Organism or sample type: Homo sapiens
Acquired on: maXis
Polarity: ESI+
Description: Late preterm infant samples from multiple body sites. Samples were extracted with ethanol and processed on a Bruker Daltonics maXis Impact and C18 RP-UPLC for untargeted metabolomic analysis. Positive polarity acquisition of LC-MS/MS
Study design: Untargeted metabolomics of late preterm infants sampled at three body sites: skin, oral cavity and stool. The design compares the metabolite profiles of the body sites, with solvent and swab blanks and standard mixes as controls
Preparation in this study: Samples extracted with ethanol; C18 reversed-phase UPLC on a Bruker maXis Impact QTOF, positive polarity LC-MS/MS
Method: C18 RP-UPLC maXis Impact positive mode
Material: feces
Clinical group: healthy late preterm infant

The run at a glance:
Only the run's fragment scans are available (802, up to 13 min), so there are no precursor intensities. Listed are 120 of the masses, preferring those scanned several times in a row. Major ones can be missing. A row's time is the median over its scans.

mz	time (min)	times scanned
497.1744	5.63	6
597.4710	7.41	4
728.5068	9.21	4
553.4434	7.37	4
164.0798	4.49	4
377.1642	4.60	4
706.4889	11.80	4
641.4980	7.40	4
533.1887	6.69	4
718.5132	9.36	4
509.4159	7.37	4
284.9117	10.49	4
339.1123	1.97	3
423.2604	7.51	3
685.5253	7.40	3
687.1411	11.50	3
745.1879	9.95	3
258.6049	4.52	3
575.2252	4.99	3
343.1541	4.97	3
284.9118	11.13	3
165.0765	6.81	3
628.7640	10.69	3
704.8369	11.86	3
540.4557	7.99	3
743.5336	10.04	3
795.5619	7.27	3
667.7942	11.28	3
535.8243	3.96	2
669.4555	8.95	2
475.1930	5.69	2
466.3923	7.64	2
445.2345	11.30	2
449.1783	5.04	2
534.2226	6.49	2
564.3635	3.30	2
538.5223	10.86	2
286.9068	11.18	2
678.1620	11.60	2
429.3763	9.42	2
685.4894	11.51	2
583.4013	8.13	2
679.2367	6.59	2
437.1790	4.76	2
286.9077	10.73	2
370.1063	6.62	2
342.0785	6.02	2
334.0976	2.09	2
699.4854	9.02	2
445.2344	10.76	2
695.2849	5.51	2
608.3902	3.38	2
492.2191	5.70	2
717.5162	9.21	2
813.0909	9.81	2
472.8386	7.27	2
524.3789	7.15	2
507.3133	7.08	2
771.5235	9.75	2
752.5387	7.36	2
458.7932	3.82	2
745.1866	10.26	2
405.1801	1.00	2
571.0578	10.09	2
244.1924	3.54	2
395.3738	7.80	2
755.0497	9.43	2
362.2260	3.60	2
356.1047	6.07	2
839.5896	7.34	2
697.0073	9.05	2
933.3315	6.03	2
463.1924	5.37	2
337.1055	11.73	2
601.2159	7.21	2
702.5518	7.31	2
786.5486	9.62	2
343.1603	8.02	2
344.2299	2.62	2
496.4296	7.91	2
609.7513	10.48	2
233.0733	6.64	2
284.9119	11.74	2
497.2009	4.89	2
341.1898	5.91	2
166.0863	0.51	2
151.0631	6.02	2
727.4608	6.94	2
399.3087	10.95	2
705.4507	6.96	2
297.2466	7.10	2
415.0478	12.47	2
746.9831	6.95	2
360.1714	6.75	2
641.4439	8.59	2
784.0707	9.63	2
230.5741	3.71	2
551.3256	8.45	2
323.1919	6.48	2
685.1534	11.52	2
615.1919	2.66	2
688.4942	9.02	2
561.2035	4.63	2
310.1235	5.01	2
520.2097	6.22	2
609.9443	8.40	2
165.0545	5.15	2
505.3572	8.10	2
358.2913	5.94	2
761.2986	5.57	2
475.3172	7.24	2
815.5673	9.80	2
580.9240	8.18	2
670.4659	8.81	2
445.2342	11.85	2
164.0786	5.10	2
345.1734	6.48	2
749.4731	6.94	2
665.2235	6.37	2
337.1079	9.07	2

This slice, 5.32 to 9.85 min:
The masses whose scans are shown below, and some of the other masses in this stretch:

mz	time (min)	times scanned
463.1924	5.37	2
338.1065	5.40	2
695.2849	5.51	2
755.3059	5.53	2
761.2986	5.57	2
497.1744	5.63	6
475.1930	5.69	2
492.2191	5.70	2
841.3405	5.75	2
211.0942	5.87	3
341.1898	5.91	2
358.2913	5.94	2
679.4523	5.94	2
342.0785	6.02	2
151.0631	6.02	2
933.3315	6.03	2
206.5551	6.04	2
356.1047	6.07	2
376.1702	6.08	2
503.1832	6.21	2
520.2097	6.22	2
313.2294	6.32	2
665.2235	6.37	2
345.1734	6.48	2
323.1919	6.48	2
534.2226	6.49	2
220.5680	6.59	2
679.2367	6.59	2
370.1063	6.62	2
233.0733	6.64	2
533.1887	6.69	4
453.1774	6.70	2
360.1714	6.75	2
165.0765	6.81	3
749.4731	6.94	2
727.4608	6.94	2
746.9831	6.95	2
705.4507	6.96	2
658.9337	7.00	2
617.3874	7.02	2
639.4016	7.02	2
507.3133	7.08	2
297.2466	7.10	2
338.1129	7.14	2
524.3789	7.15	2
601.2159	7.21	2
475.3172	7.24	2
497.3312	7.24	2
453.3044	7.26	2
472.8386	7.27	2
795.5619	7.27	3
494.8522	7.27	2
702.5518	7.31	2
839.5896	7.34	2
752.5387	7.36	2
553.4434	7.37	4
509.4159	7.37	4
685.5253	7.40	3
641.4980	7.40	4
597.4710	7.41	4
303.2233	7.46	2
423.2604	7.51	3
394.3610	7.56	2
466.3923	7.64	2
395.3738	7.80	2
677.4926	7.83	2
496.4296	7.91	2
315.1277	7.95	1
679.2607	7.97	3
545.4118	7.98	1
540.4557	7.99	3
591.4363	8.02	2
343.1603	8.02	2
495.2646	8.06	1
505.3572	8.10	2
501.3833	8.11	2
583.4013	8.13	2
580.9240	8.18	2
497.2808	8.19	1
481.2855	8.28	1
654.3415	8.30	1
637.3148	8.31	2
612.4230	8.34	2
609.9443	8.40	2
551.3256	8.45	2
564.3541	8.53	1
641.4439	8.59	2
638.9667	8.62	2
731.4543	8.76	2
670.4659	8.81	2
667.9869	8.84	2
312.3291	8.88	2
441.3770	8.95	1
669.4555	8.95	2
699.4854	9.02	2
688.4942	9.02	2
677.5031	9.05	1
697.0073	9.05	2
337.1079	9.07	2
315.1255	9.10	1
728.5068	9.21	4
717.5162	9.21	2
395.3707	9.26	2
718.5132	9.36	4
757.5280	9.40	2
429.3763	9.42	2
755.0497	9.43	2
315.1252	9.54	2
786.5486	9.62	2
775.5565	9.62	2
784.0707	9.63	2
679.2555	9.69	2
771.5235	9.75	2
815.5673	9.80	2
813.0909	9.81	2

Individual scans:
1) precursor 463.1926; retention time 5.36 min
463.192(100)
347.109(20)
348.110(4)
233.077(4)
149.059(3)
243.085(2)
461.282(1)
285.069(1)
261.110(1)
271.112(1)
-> Likely formula C22H32O9 ([M+Na]+, ion C22H32NaO9+).
Peaks: 233.077 C11H14NaO4+ | 261.110 C13H18NaO4+ | 347.109 C16H20NaO7+ | 463.192 C22H32NaO9+ precursor

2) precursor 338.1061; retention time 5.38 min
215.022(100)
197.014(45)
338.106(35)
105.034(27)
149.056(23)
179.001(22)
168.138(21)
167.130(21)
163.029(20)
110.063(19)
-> Tentative composition C18H18NaO5+. What was isolated is the M+1 isotope of that ion.

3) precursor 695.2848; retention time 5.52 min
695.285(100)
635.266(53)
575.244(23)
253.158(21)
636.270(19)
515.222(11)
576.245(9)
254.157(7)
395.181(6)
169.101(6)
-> Tentative composition C32H48NaO15+.
Peaks: 395.181 C22H28NaO5+ | 515.222 C26H36NaO9+ | 575.244 C28H40NaO11+ | 635.266 C30H44NaO13+ | 695.285 C32H48NaO15+ precursor

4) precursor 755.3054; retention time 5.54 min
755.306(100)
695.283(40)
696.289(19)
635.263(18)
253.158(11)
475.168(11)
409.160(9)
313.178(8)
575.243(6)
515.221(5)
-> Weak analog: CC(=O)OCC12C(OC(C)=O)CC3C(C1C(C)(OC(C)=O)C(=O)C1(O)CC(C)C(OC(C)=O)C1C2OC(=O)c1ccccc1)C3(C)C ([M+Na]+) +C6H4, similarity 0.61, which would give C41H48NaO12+. Precursor loses C2H4O2 to 695.283, C6H12O6 to 575.243.

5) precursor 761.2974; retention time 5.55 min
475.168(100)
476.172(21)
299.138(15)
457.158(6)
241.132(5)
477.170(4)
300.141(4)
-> Likely formula C39H44N4O12 ([M+H]+, ion C39H45N4O12+). Class: Tetrapyrroles and derivatives.
Candidates for C39H44N4O12 [M+H]+, with the chance of each: Bilirubin glucuronide, C=CC1=C(C)C(=Cc2[nH]c(Cc3[nH]c(C=C4NC(=O)C(C)=C4C=C)c(C)c3CCC(=O)O)c(CCC(=O)OC3OC(C(=O)O)C(O)C(O)C3O)c2C)NC1=O, p=0.22 | mono(glucosyluronic acid)bilirubin, C=CC1=C(C)C(=Cc2[nH]c(Cc3[nH]c(C=C4NC(=O)C(C)=C4C=C)c(C)c3CCC(=O)OC3OC(C(=O)O)C(O)C(O)C3O)c(CCC(=O)O)c2C)NC1=O, p=0.13 | C=CC1=C(C)C(=Cc2[nH]c(Cc3[nH]c(C=C4NC(=O)C(C)=C4C=C)c(C)c3CCC(=O)O)c(CCC(=O)OC3C(O)OC(C(=O)O)C(O)C3O)c2C)NC1=O, p=0.12 | C=CC1=C(C)C(=Cc2[nH]c(Cc3[nH]c(C=C4NC(=O)C(C)=C4C=C)c(C)c3CCC(=O)OC3C(O)C(O)OC(C(=O)O)C3O)c(CCC(=O)O)c2C)NC1=O, p=0.04 | C=CC1=C(C)C(=Cc2[nH]c(Cc3[nH]c(C=C4NC(=O)C(C)=C4C=C)c(C)c3CCC(=O)O)c(CCC(=O)OC3C(O)C(O)OC(C(=O)O)C3O)c2C)NC1=O, p=0.03 | none of these, p=0.46

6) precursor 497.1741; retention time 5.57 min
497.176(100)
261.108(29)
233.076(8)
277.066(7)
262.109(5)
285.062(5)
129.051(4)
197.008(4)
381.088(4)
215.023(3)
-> Likely formula C25H30O9 ([M+Na]+, ion C25H30NaO9+). Class: Benzene and substituted derivatives. This scan alone may not settle the call.
Peaks: 129.051 C4H10NaO3+ | 261.108 C13H18NaO4+ | 497.176 C25H30NaO9+ precursor

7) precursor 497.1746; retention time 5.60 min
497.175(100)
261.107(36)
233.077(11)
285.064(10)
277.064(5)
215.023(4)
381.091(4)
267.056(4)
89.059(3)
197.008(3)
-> Ion formula C25H30NaO9+; adduct and structure open. This scan alone may not settle the call.

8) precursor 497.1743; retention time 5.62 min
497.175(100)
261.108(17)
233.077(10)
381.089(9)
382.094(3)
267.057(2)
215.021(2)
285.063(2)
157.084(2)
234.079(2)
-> Tentative composition C25H30NaO9+. This scan alone may not settle the call.

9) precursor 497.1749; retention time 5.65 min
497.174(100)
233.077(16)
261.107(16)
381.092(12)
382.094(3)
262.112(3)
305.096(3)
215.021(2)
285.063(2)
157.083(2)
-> Tentative composition C25H30NaO9+. This scan alone may not settle the call.

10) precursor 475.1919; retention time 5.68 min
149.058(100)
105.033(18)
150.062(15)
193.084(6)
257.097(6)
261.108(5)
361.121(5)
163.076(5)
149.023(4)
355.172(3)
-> Appears at about the same time as scan 6, and together they fit one molecule, C25H30O9, as [M+Na]+ there and [M+H]+ here. The ion is then C25H31O9+.

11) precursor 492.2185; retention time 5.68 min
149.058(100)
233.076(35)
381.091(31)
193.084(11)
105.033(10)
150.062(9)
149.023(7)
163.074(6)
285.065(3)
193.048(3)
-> Elutes with scan 6, and together they fit one molecule, C25H30O9, as [M+Na]+ there and [M+NH4]+ here. That would make the ion C25H34NO9+.

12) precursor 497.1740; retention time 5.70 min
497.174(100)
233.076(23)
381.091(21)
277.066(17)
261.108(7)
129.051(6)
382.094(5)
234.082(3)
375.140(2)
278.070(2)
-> Tentative composition C25H30NaO9+. This scan alone may not settle the call.

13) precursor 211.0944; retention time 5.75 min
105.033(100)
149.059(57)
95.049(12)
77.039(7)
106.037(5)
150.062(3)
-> [M+H]+ of C11H14O4, probably 2-(2-Hydroxyethoxy)ethyl benzoate, O=C(OCCOCCO)c1ccccc1. Class: Benzene and substituted derivatives.
Peaks: 77.039 C6H5+ phenyl | 95.049 C6H7O+ | 105.033 C7H5O+ benzoyl | 149.059 C9H9O2+
Candidates for C11H14O4 [M+H]+, with the chance of each: 2-(2-Hydroxyethoxy)ethyl benzoate, O=C(OCCOCCO)c1ccccc1, p=0.75 | none of these, p=0.25

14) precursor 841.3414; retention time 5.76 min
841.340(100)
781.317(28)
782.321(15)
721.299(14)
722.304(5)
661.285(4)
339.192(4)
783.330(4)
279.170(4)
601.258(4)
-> Precursor loses C2H4O2 to 781.317, C6H12O6 to 661.285.

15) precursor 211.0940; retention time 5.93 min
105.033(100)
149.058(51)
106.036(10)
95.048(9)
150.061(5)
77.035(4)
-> [M+H]+ of C11H14O4; best candidate, uncertain: 2-(2-Hydroxyethoxy)ethyl benzoate, O=C(OCCOCCO)c1ccccc1. Class: Benzene and substituted derivatives. This scan alone may not settle the call.
Peaks: 95.048 C6H7O+ | 105.033 C7H5O+
Candidates for C11H14O4 [M+H]+, with the chance of each: 2-(2-Hydroxyethoxy)ethyl benzoate, O=C(OCCOCCO)c1ccccc1, p=0.62 | none of these, p=0.38

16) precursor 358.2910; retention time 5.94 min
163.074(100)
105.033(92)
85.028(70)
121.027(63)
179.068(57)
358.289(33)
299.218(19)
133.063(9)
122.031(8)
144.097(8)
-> Ion formula C20H40NO4+; adduct and structure open. This scan alone may not settle the call. Some main peaks are unassigned, so the spectrum may be mixed.

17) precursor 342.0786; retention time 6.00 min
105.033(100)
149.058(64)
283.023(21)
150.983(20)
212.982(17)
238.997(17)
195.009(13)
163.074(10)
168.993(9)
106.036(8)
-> Ranked ion formulas (unconfirmed): C10H20N3O6S2+ 0.09.

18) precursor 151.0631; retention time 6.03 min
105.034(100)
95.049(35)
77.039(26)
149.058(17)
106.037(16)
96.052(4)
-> Likely formula C6H6N4O ([M+H]+, ion C6H7N4O+). This scan alone may not settle the call.

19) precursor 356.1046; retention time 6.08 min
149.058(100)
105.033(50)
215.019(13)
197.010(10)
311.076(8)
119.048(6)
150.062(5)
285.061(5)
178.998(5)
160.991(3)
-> Ranked ion formulas (unconfirmed): C18H18N3O3S+ 0.09.

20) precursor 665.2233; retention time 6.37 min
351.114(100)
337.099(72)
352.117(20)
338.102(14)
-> Ranked ion formulas (unconfirmed): C35H37O13+ 0.14.

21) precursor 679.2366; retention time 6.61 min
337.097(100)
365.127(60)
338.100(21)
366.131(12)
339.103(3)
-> Ranked ion formulas (unconfirmed): C36H39O13+ 0.12; C43H35O8+ 0.12.

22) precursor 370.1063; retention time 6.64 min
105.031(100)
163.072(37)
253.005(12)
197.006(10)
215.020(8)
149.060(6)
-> Ranked ion formulas (unconfirmed): C15H20N3O6S+ 0.28.

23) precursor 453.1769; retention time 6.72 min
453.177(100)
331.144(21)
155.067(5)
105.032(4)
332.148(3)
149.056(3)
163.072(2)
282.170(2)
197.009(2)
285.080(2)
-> Ranked ion formulas (unconfirmed): C23H25N4O6+ 0.46.

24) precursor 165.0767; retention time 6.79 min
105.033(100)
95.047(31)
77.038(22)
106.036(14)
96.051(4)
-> Ranked ion formulas (unconfirmed): C7H9N4O+ 0.80.

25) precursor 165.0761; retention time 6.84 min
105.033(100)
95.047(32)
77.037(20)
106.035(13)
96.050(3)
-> Ranked ion formulas (unconfirmed): C7H9N4O+ 0.27.

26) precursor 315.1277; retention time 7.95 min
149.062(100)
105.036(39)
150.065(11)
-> Likely Diethylene glycol dibenzoate, O=C(OCCOCCOC(=O)c1ccccc1)c1ccccc1 or a close isomer (C18H18O5, [M+H]+).
Peaks: 105.036 C7H5O+ | 149.062 C9H9O2+
Candidates for C18H18O5 [M+H]+, with the chance of each: Diethylene glycol dibenzoate, O=C(OCCOCCOC(=O)c1ccccc1)c1ccccc1, p=0.45 | none of these, p=0.55

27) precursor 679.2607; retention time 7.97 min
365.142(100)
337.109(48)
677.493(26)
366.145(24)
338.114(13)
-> Ranked ion formulas (unconfirmed): C33H43O15+ 0.29.

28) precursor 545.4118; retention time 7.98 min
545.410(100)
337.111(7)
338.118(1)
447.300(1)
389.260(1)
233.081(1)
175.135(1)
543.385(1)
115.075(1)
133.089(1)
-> Unassigned.

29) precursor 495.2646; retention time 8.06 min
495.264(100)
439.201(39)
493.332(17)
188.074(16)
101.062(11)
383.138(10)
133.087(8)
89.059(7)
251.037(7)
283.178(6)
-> Tentative composition C30H40O4P+. This scan alone may not settle the call.

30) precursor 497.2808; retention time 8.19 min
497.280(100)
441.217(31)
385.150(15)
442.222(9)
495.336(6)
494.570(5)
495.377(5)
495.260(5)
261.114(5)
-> Ion formula C28H43NaO4P+; adduct and structure open. Another ion of the same compound would help confirm this.

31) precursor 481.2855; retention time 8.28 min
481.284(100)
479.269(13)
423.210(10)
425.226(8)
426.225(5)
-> Tentative composition C32H37N2O2+. This scan alone may not settle the call.

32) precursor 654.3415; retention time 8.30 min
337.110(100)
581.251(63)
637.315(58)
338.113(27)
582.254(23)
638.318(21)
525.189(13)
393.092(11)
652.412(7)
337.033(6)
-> Ranked ion formulas (unconfirmed): C33H53NO10P+ 0.40; C35H48N3O9+ 0.13. Precursor loses NH3 to 637.315.

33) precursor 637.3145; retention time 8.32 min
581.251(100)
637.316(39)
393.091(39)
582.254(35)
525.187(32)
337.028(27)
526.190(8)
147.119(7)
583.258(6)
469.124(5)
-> Ranked ion formulas (unconfirmed): C29H49O15+ 0.10. Precursor loses C4H8 to 581.251.

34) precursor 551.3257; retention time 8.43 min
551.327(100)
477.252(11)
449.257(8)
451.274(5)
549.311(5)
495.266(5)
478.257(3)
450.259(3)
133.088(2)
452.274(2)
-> Likely formula C33H43FN2O4 ([M+H]+, ion C33H44FN2O4+). This scan alone may not settle the call.
Peaks: 452.274 C32H35FN+ | 477.252 C29H34FN2O3+ | 495.266 C29H36FN2O4+ | 551.327 C33H44FN2O4+ precursor
Candidates for C33H43FN2O4 [M+H]+, with the chance of each: Cc1nc2c(cc(C3CCC(C)(C)CC3)n2C)c(-c2cc(F)c3c(c2C)CCCO3)c1C(OC(C)(C)C)C(=O)O, p=0.27 | none of these, p=0.73

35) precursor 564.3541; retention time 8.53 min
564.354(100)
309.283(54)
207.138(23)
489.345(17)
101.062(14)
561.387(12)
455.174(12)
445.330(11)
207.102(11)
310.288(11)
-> Ranked ion formulas (unconfirmed): C31H50NO8+ 0.12.

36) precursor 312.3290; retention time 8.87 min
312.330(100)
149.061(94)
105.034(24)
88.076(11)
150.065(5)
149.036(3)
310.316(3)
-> Ion formula C20H42NO+; adduct and structure open. This scan alone may not settle the call.

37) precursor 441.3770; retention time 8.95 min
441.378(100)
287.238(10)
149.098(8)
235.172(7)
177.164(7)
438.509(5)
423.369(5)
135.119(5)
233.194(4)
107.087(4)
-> Ion formula C30H49O2+; adduct and structure open. This scan alone may not settle the call.
Peaks: 107.087 C8H11+ | 135.119 C10H15+ | 149.098 C10H13O+ | 177.164 C13H21+ | 233.194 C16H25O+ | 235.172 C15H23O2+ | 287.238 C20H31O+ | 423.369 C30H47O+ | 441.378 C30H49O2+ precursor
Candidates for C30H48O2 [M+H]+, with the chance of each: 11-oxo-alpha-amyrin, CC1CCC2(C)CCC3(C)C(=CC(=O)C4C5(C)CCC(O)C(C)(C)C5CCC43C)C2C1C, p=0.12 | none of these, p=0.88

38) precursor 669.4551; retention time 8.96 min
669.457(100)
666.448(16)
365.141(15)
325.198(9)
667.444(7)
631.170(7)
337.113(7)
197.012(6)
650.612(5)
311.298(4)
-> Tentative composition C35H67NaO8P+. Another ion of the same compound would help confirm this.

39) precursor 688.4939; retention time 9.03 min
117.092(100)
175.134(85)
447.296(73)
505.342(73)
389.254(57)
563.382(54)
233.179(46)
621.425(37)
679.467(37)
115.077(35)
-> Tentative composition C37H70NO10+. Another ion of the same compound would help confirm this.
Peaks: 115.077 C6H11O2+ | 117.092 C6H13O2+ | 175.134 C9H19O3+ | 389.254 C20H37O7+ | 447.296 C23H43O8+ | 505.342 C26H49O9+ | 563.382 C29H55O10+

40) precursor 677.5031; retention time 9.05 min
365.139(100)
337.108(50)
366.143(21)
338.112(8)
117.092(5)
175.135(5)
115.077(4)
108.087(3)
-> Tentative composition C37H70N2NaO7+.

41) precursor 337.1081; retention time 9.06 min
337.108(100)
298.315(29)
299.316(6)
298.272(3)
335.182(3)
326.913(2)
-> Tentative composition C18H18NaO5+. This scan alone may not settle the call.

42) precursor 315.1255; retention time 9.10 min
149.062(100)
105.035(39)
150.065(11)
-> Likely Diethylene glycol dibenzoate, O=C(OCCOCCOC(=O)c1ccccc1)c1ccccc1 or a close isomer (C18H18O5, [M+H]+).
Peaks: 105.035 C7H5O+ | 149.062 C9H9O2+
Candidates for C18H18O5 [M+H]+, with the chance of each: Diethylene glycol dibenzoate, O=C(OCCOCCOC(=O)c1ccccc1)c1ccccc1, p=0.45 | none of these, p=0.55

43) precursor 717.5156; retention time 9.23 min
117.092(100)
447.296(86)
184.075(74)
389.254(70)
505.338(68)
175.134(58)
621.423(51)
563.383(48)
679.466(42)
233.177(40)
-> Not annotated.

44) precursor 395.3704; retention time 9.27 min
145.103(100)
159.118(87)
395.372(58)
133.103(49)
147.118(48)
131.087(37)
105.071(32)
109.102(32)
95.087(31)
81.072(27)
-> Likely formula C29H50O2 ([M+H-2H2O]+, ion C29H47+). Class: Steroids and steroid derivatives.
Peaks: 81.072 C6H9+ | 95.087 C7H11+ | 105.071 C8H9+ | 109.102 C8H13+ | 131.087 C10H11+ | 133.103 C10H13+ | 145.103 C11H13+ | 147.118 C11H15+ | 159.118 C12H15+ | 395.372 C29H47+ precursor

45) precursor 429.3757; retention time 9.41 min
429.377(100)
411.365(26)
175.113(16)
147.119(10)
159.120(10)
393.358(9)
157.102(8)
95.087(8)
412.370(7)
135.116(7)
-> [M+H]+ of C29H48O2; a weak lead is CCC(CCC(C)C1CCC2C3C(=O)C=C4CC(O)CCC4(C)C3CCC12C)C(C)C or something close to it. Class: Steroids and steroid derivatives.
Peaks: 95.087 C7H11+ | 135.116 C10H15+ | 147.119 C11H15+ | 157.102 C12H13+ | 175.113 C12H15O+ | 393.358 C29H45+ | 411.365 C29H47O+ | 429.377 C29H49O2+ precursor
Candidates for C29H48O2 [M+H]+, with the chance of each: CCC(CCC(C)C1CCC2C3C(=O)C=C4CC(O)CCC4(C)C3CCC12C)C(C)C, p=0.35 | CCC(CCC(C)C1CCC2C3C(C=O)=C4CC(O)CCC4(C)C3CCC12C)C(C)C, p=0.07 | Stigmastane-3,6-dione, CCC(CCC(C)C1CCC2C3CC(=O)C4CC(=O)CCC4(C)C3CCC12C)C(C)C, p=0.05 | none of these, p=0.53

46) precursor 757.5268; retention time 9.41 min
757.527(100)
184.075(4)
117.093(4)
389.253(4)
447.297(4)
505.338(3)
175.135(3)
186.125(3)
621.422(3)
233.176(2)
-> Tentative composition C42H75N2NaO6P+. Another ion of the same compound would help confirm this.
Peaks: 117.093 C6H13O2+ | 186.125 C11H17NNa+ | 757.527 C42H75N2NaO6P+ precursor

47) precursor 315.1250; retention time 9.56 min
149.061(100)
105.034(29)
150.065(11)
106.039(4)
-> Likely Diethylene glycol dibenzoate, O=C(OCCOCCOC(=O)c1ccccc1)c1ccccc1 or a close isomer (C18H18O5, [M+H]+).
Peaks: 105.034 C7H5O+ | 149.061 C9H9O2+
Candidates for C18H18O5 [M+H]+, with the chance of each: Diethylene glycol dibenzoate, O=C(OCCOCCOC(=O)c1ccccc1)c1ccccc1, p=0.45 | none of these, p=0.55

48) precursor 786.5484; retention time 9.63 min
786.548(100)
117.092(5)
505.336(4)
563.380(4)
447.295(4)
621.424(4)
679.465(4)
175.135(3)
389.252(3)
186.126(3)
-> Likely the lipid PC O-36:6 (C44H78NO7P, [M+Na]+). Another ion of the same compound would help confirm this.
Peaks: 117.092 C6H13O2+ | 175.135 C9H19O3+ | 186.126 C11H17NNa+ | 786.548 C44H78NNaO7P+ precursor

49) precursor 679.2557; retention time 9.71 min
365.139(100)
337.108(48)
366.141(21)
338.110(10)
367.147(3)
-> Ranked ion formulas (unconfirmed): C33H43O15+ 0.20; C40H39O10+ 0.11; C28H43N2O17+ 0.10.

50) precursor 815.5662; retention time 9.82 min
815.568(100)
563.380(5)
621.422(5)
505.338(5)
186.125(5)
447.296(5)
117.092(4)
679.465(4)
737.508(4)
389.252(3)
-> Tentative composition C46H81NaO8P+. Another ion of the same compound would help confirm this.
Peaks: 117.092 C6H13O2+ | 505.338 C28H51NaO4P+ | 563.380 C31H57NaO5P+ | 737.508 C40H75NaO8P+ | 815.568 C46H81NaO8P+ precursor

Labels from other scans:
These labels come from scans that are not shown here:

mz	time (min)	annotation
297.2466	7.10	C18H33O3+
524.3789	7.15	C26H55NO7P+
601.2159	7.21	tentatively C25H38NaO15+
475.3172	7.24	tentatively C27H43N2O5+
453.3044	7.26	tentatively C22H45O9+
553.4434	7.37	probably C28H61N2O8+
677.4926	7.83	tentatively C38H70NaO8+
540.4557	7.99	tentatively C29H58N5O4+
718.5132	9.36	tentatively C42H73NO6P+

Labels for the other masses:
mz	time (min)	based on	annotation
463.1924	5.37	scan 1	probably C22H32O9 [M+Na]+
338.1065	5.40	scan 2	perhaps an isotope peak of C18H18NaO5+
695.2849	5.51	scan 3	tentatively C32H48NaO15+
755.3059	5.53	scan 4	unlabelled
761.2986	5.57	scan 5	probably C39H44N4O12 [M+H]+
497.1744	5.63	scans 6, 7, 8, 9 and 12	probably C25H30O9 [M+Na]+
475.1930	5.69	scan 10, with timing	probably [M+H]+ of the molecule that gives 497.1744 (C25H30O9)
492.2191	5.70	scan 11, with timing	probably [M+NH4]+ of the molecule that gives 497.1744 (C25H30O9)
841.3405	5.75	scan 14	unlabelled
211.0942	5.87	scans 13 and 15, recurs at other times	likely 2-(2-Hydroxyethoxy)ethyl benzoate, C11H14O4 [M+H]+, usually a lab contaminant (perhaps background, or a peak's tail)
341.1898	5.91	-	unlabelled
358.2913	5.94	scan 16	probably C20H40NO4+ (the spectrum may be mixed)
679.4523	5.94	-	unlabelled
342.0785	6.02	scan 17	unlabelled
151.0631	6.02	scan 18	probably C6H6N4O [M+H]+
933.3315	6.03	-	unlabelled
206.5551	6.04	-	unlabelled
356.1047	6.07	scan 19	unlabelled
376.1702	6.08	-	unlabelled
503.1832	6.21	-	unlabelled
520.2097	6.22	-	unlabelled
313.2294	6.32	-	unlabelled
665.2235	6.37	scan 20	unlabelled
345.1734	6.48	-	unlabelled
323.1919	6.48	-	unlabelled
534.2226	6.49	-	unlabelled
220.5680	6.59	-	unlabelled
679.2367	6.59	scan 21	unlabelled
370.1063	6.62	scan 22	unlabelled
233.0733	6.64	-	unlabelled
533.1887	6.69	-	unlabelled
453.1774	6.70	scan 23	unlabelled
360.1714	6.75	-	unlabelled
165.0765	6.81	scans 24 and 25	unlabelled
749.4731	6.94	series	likely an ethoxylated polymer, in a series with steps of C2H4O
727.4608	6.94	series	likely an ethoxylated polymer, in a series with steps of C2H4O
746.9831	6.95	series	likely an ethoxylated polymer, in a series with steps of C2H4O
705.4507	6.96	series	likely an ethoxylated polymer, in a series with steps of C2H4O
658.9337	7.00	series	likely an ethoxylated polymer, in a series with steps of C2H4O
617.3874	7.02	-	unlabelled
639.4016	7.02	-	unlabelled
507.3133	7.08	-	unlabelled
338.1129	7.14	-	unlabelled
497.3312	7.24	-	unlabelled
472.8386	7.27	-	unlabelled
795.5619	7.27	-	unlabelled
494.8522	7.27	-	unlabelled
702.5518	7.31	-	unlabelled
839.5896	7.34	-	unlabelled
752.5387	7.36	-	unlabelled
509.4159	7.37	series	likely an ethoxylated polymer, in a series with steps of C2H4O
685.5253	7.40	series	likely an ethoxylated polymer, in a series with steps of C2H4O
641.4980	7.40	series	likely an ethoxylated polymer, in a series with steps of C2H4O
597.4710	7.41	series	likely an ethoxylated polymer, in a series with steps of C2H4O
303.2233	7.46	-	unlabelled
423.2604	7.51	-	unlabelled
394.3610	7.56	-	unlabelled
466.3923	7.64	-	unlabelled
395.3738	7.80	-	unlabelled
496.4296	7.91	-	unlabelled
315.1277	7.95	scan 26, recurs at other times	likely Diethylene glycol dibenzoate or an isomer, C18H18O5 [M+H]+, usually a lab contaminant (perhaps background, or a peak's tail)
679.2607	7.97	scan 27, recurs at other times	unlabelled (perhaps background, or a peak's tail)
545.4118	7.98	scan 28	unlabelled
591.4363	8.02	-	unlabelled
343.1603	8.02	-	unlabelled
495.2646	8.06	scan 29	tentatively C30H40O4P+
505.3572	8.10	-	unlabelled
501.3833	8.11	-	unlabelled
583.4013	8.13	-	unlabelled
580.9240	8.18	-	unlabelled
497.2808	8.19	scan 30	probably C28H43NaO4P+
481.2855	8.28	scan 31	tentatively C32H37N2O2+
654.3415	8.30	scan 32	unlabelled
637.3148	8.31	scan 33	unlabelled
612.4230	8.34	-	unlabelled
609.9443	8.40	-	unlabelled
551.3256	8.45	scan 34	probably C33H43FN2O4 [M+H]+
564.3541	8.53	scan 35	unlabelled
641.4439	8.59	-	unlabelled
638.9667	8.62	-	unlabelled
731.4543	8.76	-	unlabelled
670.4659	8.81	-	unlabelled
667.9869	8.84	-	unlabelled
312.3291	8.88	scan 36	probably C20H42NO+
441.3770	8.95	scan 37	probably C30H49O2+
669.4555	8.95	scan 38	tentatively C35H67NaO8P+
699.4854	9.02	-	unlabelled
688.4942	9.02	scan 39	tentatively C37H70NO10+
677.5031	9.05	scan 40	tentatively C37H70N2NaO7+
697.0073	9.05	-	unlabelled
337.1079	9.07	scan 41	tentatively C18H18NaO5+
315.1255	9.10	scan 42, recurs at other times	likely Diethylene glycol dibenzoate or an isomer, C18H18O5 [M+H]+, usually a lab contaminant (perhaps background, or a peak's tail)
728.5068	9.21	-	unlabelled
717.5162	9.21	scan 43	unlabelled
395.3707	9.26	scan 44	probably C29H50O2 [M+H-2H2O]+
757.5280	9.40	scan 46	tentatively C42H75N2NaO6P+
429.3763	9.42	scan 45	tentatively CCC(CCC(C)C1CCC2C3C(=O)C=C4CC(O)CCC4(C)C3CCC12C)C(C)C or an isomer, C29H48O2 [M+H]+
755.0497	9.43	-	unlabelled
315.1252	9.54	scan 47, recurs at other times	likely Diethylene glycol dibenzoate or an isomer, C18H18O5 [M+H]+, usually a lab contaminant (perhaps background, or a peak's tail)
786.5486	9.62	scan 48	likely PC O-36:6, C44H78NO7P [M+Na]+
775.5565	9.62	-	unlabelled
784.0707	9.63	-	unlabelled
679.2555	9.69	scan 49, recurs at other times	unlabelled (perhaps background, or a peak's tail)
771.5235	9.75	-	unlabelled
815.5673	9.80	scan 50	tentatively C46H81NaO8P+
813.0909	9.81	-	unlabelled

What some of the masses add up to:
- At 5.63 min, 3 masses probably come from one molecule, C25H30O9: 497.1744 [M+Na]+, 475.1930 [M+H]+ and 492.2191 [M+NH4]+.